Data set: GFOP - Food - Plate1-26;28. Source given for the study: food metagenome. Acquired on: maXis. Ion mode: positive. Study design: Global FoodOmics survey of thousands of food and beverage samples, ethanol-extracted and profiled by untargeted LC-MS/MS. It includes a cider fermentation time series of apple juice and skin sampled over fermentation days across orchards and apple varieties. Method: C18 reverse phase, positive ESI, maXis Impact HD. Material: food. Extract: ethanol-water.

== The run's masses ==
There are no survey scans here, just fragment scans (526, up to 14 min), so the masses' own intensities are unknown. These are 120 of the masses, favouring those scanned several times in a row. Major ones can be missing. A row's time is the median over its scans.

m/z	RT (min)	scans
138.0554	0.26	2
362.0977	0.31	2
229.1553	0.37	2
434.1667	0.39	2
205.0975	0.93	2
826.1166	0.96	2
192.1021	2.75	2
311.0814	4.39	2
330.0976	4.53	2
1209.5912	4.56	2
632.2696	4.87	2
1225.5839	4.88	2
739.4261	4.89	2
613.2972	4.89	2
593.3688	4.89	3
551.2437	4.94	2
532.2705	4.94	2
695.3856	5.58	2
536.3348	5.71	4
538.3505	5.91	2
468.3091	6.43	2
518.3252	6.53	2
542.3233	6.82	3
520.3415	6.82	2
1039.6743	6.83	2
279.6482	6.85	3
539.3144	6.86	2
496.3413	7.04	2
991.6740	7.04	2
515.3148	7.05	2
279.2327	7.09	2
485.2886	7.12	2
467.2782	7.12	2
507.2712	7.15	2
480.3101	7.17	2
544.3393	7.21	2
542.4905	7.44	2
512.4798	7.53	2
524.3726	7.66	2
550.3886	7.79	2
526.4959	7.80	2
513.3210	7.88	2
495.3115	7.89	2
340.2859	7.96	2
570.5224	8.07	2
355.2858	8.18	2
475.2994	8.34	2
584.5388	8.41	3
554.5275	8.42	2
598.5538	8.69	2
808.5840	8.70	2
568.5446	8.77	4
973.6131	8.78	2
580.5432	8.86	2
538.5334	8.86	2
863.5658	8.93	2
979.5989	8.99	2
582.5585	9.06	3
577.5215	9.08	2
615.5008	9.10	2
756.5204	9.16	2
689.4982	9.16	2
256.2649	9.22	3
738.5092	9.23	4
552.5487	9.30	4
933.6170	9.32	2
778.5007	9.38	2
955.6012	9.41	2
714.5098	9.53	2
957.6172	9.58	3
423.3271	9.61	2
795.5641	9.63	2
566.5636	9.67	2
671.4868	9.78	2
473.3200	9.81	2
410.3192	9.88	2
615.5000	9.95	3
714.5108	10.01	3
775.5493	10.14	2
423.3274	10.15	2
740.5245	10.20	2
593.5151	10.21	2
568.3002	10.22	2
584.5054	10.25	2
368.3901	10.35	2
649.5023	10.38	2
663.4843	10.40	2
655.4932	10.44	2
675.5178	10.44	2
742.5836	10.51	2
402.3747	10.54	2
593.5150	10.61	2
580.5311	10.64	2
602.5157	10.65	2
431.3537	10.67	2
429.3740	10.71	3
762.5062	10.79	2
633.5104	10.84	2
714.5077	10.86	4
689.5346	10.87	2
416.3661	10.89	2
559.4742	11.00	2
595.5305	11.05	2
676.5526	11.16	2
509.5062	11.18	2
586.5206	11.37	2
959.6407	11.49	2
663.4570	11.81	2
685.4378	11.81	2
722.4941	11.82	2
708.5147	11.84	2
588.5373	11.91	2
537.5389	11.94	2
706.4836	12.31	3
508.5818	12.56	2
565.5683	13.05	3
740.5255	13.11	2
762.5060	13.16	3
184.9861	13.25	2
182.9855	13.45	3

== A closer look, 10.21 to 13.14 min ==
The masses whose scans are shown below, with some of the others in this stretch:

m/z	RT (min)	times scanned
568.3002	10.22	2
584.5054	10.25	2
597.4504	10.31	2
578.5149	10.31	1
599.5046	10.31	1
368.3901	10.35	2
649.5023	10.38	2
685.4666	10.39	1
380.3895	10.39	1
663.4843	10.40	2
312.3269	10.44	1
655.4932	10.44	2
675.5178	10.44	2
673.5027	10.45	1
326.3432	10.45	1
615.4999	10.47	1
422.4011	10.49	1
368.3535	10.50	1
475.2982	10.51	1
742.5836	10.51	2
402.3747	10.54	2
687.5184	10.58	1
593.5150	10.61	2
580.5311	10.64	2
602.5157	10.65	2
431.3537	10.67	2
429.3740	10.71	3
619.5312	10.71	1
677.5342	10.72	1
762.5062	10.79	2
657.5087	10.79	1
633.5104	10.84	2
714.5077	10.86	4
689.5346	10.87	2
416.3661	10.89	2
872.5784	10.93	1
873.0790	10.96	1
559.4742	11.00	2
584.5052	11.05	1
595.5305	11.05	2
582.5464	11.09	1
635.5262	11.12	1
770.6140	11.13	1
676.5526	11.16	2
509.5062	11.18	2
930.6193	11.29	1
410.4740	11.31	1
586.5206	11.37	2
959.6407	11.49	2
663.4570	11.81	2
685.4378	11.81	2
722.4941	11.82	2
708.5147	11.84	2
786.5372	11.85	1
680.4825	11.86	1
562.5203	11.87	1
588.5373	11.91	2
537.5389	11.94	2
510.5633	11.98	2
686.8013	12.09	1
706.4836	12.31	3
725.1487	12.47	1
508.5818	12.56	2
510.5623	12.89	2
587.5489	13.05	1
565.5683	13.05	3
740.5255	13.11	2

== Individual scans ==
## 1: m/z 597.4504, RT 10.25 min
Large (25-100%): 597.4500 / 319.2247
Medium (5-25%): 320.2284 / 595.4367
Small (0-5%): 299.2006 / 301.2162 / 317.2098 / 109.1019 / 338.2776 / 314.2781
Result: Best ion formula, uncertain: C36H62NaO5+.
Assigned peaks:
- 299.2006: C18H28NaO2+
- 301.2162: C18H30NaO2+
- 317.2098: C18H30NaO3+
- 319.2247: C18H32NaO3+
- 597.4500: C36H62NaO5+ precursor
Candidates for C36H62O5 [M+Na]+, with the chance of each:
- 10% CCC=CCC=CCC(O)CCCCCCCCC(=O)OC(CC=CCC=CCC)CCCCCCCCC(=O)O
- 5% CCC=CCCC(O)CC=CCCCCCCCC(=O)OC(CC=CCCCCCCCC(=O)O)CCC=CCC
- 85% something else

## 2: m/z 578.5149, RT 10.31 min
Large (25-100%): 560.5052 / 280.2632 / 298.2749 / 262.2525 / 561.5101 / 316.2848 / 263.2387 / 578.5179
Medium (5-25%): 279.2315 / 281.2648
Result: Ion formula C36H68NO4+; adduct and structure open. A better scan would help confirm this.

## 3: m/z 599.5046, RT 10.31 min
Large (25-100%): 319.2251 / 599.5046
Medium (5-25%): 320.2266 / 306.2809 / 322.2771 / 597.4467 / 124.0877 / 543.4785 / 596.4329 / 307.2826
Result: Best ion formula, uncertain: C39H67O4+. A better scan would help confirm this.

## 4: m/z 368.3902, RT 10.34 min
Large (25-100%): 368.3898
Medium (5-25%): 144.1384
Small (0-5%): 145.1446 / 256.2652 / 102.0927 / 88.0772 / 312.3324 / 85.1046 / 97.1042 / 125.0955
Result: Ion formula C24H50NO+; adduct and structure open. A better scan would help confirm this.
Assigned peaks:
- 88.0772: C4H10NO+
- 102.0927: C5H12NO+
- 144.1384: C8H18NO+
- 256.2652: C16H34NO+
- 368.3898: C24H50NO+ precursor
Candidates, with the chance of each:
- 28% cethexonium, CCCCCCCCCCCCCCCC[N+](C)(C)C1CCCCC1O as [M]+
- 9% N-octylhexadecanamide, CCCCCCCCCCCCCCCC(=O)NCCCCCCCC as [M+H]+
- 8% N-(2-ethylhexyl)hexadecanamide, CCCCCCCCCCCCCCCC(=O)NCC(CC)CCCC as [M+H]+
- 6% 14-methyl-N-octylpentadecanamide, CCCCCCCCNC(=O)CCCCCCCCCCCCC(C)C as [M+H]+
- 49% something else

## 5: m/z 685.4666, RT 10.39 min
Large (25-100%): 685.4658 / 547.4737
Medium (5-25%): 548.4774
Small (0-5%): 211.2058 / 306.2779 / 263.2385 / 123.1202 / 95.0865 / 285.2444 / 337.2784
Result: Ion formula C39H66NaO8+; adduct and structure open. This ion alone may not settle the call.

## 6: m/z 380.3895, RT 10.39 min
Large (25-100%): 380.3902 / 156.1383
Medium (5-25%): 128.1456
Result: Ion formula C25H50NO+; adduct and structure open. A better scan would help confirm this.
Assigned peaks:
- 156.1383: C9H18NO+
- 380.3902: C25H50NO+ precursor

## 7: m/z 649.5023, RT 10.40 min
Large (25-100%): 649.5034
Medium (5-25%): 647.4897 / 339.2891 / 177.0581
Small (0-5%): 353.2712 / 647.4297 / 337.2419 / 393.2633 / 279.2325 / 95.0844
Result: Best ion formula, uncertain: C37H70NaO7+.

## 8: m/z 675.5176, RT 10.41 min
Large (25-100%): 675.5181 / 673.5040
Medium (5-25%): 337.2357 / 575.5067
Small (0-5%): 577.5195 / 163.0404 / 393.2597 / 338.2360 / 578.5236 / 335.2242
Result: Best ion formula, uncertain: C39H72NaO7+.

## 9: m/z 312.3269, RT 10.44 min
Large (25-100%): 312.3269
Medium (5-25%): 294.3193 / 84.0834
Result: Ion formula C20H42NO+; adduct and structure open. A better scan would help confirm this.

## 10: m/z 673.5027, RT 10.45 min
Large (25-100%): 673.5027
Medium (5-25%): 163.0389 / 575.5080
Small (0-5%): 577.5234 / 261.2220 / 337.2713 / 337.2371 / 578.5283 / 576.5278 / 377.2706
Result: Best ion formula, uncertain: C39H70NaO7+.
Assigned peaks:
- 163.0389: C9H7O3+
- 261.2220: C18H29O+
- 337.2371: C18H34NaO4+
- 377.2706: C23H37O4+
- 575.5080: C37H67O4+ loss of C2H3NaO3
- 577.5234: C37H69O4+ loss of C2HNaO3
- 673.5027: C39H70NaO7+ precursor

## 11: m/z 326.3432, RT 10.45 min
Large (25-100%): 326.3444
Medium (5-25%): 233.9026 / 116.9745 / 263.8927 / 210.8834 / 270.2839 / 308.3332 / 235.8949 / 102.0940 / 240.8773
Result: Best ion formula, uncertain: C21H44NO+. A better scan would help confirm this.

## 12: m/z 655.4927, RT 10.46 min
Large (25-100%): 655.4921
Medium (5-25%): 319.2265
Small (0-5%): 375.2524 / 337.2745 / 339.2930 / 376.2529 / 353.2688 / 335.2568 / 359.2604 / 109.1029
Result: Best ion formula, uncertain: C39H68NaO6+.
Assigned peaks:
- 319.2265: C18H32NaO3+
- 335.2568: C19H36NaO3+
- 353.2688: C19H38NaO4+
- 359.2604: C23H35O3+
- 375.2524: C21H36NaO4+
- 655.4921: C39H68NaO6+ precursor

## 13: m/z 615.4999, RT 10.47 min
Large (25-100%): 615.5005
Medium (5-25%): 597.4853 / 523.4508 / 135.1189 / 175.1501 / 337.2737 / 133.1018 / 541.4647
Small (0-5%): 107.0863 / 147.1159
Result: Ion formula C39H67O5+; adduct and structure open. A better scan would help confirm this.

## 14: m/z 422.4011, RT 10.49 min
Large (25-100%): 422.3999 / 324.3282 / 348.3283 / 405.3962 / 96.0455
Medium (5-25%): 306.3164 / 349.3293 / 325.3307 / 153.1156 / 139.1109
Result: By mass alone: 96.0455 C5H6NO+.

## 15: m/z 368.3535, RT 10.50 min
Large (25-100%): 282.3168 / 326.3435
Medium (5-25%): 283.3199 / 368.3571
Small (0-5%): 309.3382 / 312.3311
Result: Likely formula C23H45NO2 ([M+H]+, ion C23H46NO2+).
Assigned peaks:
- 282.3168: C19H40N+ loss of C4H6O2
- 326.3435: C21H44NO+ loss of C2H2O
- 368.3571: C23H46NO2+ precursor

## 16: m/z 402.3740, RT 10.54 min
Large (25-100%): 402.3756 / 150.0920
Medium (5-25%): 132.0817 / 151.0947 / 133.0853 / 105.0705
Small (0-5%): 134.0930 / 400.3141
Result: Likely formula C27H47NO ([M+H]+, ion C27H48NO+).
Assigned peaks:
- 105.0705: C8H9+
- 132.0817: C9H10N+
- 150.0920: C9H12NO+
- 402.3756: C27H48NO+ precursor
Candidates for C27H47NO [M+H]+, with the chance of each:
- 18% N-octadecyl-3-phenylpropanamide, CCCCCCCCCCCCCCCCCCNC(=O)CCc1ccccc1
- 11% CCCCCCCCCCCCCCCCCCNC(=O)c1ccc(CC)cc1 (in silico)
- 71% something else

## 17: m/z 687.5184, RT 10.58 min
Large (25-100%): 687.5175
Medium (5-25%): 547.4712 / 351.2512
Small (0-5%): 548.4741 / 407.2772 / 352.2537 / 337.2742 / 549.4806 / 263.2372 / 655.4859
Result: Best ion formula, uncertain: C40H72NaO7+. This ion alone may not settle the call.
Assigned peaks:
- 263.2372: C16H32NaO+
- 351.2512: C19H36NaO4+
- 407.2772: C22H40NaO5+
- 547.4712: C33H64NaO4+
- 687.5175: C40H72NaO7+ precursor

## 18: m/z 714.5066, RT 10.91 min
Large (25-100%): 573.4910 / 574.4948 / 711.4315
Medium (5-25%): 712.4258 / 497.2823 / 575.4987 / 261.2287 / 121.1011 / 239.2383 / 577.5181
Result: [M+H]+ of PE 34:3, C39H72NO8P (rule-based lipid annotation).
Assigned peaks:
- 121.1011: C9H13+
- 239.2383: C16H31O+
- 573.4910: C37H65O4+

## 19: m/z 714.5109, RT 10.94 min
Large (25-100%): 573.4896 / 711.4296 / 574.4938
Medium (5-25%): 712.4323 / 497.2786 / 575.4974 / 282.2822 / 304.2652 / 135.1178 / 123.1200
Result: Lipid: PE 34:3 (C39H72NO8P, [M+H]+).
Assigned peaks:
- 135.1178: C10H15+
- 304.2652: C20H34NO+
- 573.4896: C37H65O4+

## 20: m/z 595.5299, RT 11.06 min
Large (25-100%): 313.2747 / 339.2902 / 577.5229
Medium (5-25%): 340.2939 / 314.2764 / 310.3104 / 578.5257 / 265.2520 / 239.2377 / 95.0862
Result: Best ion formula, uncertain: C37H71O5+.
Assigned peaks:
- 95.0862: C7H11+
- 239.2377: C16H31O+
- 313.2747: C19H37O3+
- 339.2902: C21H39O3+
- 577.5229: C37H69O4+ loss of H2O

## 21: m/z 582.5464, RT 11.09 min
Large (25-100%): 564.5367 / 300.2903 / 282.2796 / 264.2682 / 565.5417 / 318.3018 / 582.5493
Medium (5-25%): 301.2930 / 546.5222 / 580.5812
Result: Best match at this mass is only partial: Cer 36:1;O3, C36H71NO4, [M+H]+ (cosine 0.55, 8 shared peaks). Candidate ion formulas, none certain: C36H72NO4+ 0.92. Top candidate: [M+H]+ of C36H71NO4. Under C36H72NO4+: peaks explained: 564.5367 C36H70NO3+, 318.3018 C18H40NO3+, 300.2903 C18H38NO2+, 282.2796 C18H36NO+. Neutral losses: H2O to 564.5367.

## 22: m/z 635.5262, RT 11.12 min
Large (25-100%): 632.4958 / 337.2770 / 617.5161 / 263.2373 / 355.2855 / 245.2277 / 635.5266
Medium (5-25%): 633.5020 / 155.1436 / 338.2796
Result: Ion formula C39H71O6+; adduct and structure open.
Assigned peaks:
- 155.1436: C10H19O+
- 245.2277: C18H29+
- 263.2373: C18H31O+
- 337.2770: C21H37O3+
- 355.2855: C21H39O4+
- 617.5161: C39H69O5+ loss of H2O
- 635.5266: C39H71O6+ precursor

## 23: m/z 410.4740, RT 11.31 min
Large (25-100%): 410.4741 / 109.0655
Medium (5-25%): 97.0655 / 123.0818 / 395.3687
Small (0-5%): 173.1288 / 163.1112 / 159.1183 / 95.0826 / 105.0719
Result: By mass alone: 159.1183 C12H15+, 123.0818 C8H11O+, 109.0655 C7H9O+, 97.0655 C6H9O+.

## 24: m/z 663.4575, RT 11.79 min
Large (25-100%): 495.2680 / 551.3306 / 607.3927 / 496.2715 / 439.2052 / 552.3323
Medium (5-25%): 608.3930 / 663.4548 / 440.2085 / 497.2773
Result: C42H63O4P, seen as [M+H]+. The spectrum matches Tris(2,4-di-tert-butylphenyl)phosphate, CC(C)(C)c1ccc(OP(=O)(Oc2ccc(C(C)(C)C)cc2C(C)(C)C)Oc2ccc(C(C)(C)C)cc2C(C)(C)C)c(C(C)(C)C)c1 (MSI level 2).
Assigned peaks:
- 439.2052: C26H32O4P+
- 495.2680: C30H40O4P+
- 551.3306: C34H48O4P+
- 607.3927: C38H56O4P+ loss of C4H8
- 663.4548: C42H64O4P+ precursor

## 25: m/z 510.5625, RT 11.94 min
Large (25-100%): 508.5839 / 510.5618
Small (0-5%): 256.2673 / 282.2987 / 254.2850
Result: Best ion formula, uncertain: C34H72NO+. A better scan would help confirm this. Much of the strong signal is not assigned to this ion.

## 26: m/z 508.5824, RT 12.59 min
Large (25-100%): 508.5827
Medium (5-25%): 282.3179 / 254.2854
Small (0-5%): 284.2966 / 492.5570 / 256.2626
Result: Ion formula C35H74N+; adduct and structure open.
Assigned peaks:
- 254.2854: C17H36N+
- 282.3179: C19H40N+
- 508.5827: C35H74N+ precursor
Candidates for C35H74N [M]+, with the chance of each:
- 7% hexadecyl-dioctyl-propylazanium, CCCCCCCCCCCCCCCC[N+](CCC)(CCCCCCCC)CCCCCCCC
- 4% heptadecyl(trihexyl)azanium, CCCCCCCCCCCCCCCCC[N+](CCCCCC)(CCCCCC)CCCCCC
- 3% trioctyl(undecyl)azanium, CCCCCCCCCCC[N+](CCCCCCCC)(CCCCCCCC)CCCCCCCC
- 3% heptadecyl-hexadecyl-dimethylazanium, CCCCCCCCCCCCCCCCC[N+](C)(C)CCCCCCCCCCCCCCCC
- 83% something else

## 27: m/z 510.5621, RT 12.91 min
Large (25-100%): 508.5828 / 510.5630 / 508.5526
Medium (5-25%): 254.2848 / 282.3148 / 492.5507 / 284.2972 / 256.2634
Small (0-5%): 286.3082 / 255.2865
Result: Best ion formula, uncertain: C34H72NO+. This spectrum alone may not be enough to confirm it. Much of the strong signal is not assigned to this ion.

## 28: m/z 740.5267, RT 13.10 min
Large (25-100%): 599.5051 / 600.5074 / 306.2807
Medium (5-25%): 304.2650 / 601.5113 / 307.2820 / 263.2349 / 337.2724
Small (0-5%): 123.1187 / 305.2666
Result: Fragments are those of a phosphatidylethanolamine. Mass fits PE 36:4, C41H74NO8P, as [M+H]+.
Assigned peaks:
- 304.2650: C20H34NO+
- 306.2807: C20H36NO+
- 599.5051: C39H67O4+

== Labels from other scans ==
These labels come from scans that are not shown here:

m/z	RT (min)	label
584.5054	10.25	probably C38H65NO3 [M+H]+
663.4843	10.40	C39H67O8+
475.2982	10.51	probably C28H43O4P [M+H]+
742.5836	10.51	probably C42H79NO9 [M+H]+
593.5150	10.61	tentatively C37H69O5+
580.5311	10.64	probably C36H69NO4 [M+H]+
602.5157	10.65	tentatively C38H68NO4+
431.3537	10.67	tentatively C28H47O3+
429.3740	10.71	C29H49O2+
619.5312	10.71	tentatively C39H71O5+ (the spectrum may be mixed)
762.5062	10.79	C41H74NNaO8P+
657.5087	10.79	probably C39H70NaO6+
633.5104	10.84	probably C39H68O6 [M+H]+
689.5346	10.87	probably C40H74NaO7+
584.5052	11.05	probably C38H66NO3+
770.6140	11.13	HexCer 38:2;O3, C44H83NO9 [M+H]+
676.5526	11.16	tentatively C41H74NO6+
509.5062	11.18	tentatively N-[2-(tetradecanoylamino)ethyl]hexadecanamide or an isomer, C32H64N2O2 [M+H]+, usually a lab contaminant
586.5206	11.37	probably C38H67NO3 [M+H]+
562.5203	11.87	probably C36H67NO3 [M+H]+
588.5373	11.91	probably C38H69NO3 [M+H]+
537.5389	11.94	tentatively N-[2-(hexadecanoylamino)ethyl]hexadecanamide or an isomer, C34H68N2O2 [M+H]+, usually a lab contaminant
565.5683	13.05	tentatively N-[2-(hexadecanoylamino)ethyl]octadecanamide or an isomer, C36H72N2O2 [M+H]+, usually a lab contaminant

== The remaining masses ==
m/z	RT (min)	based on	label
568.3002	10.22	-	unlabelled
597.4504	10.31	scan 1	tentatively C36H62NaO5+
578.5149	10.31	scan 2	probably C36H68NO4+
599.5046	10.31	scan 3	tentatively C39H67O4+
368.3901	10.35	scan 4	probably C24H50NO+
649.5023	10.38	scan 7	tentatively C37H70NaO7+
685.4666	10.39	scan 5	probably C39H66NaO8+
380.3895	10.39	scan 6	probably C25H50NO+
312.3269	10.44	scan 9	probably C20H42NO+
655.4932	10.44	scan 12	tentatively C39H68NaO6+
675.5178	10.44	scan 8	tentatively C39H72NaO7+
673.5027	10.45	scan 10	tentatively C39H70NaO7+
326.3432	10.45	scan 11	tentatively C21H44NO+
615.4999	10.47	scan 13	probably C39H67O5+
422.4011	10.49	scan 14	unlabelled
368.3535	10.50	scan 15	probably C23H45NO2 [M+H]+
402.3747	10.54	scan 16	probably C27H47NO [M+H]+
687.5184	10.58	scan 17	tentatively C40H72NaO7+
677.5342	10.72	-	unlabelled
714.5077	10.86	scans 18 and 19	PE 34:3, C39H72NO8P [M+H]+
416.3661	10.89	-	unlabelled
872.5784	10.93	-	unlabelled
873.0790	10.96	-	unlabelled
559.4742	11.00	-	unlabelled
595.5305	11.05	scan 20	tentatively C37H71O5+
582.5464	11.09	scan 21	unlabelled
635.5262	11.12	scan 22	C39H71O6+
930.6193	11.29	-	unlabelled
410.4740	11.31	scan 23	unlabelled
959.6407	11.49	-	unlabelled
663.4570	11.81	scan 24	putatively Tris(2,4-di-tert-butylphenyl)phosphate, C42H63O4P [M+H]+, usually a lab contaminant
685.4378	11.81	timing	probably [M+Na]+ of the molecule that gives 663.4570 (putatively Tris(2,4-di-tert-butylphenyl)phosphate), usually a lab contaminant
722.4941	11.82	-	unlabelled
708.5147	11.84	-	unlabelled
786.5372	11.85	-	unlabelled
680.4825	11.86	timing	probably [M+NH4]+ of the molecule that gives 663.4570 (putatively Tris(2,4-di-tert-butylphenyl)phosphate), usually a lab contaminant
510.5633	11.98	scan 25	tentatively C34H72NO+ (the spectrum may be mixed)
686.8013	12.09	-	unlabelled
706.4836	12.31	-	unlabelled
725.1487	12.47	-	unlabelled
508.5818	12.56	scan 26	C35H74N+
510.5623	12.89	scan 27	tentatively C34H72NO+ (the spectrum may be mixed)
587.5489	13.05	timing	probably [M+Na]+ of the molecule that gives 565.5683 (tentatively N-[2-(hexadecanoylamino)ethyl]octadecanamide or an isomer), usually a lab contaminant
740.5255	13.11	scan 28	PE 36:4, C41H74NO8P [M+H]+

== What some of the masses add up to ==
- At 11.81 min, 3 masses probably come from one molecule, putatively Tris(2,4-di-tert-butylphenyl)phosphate (C42H63O4P), usually a lab contaminant: 663.4570 [M+H]+, 685.4378 [M+Na]+ and 680.4825 [M+NH4]+.
- At 13.05 min, 2 masses probably come from one molecule, tentatively N-[2-(hexadecanoylamino)ethyl]octadecanamide or an isomer (C36H72N2O2), usually a lab contaminant: 565.5683 [M+H]+ and 587.5489 [M+Na]+.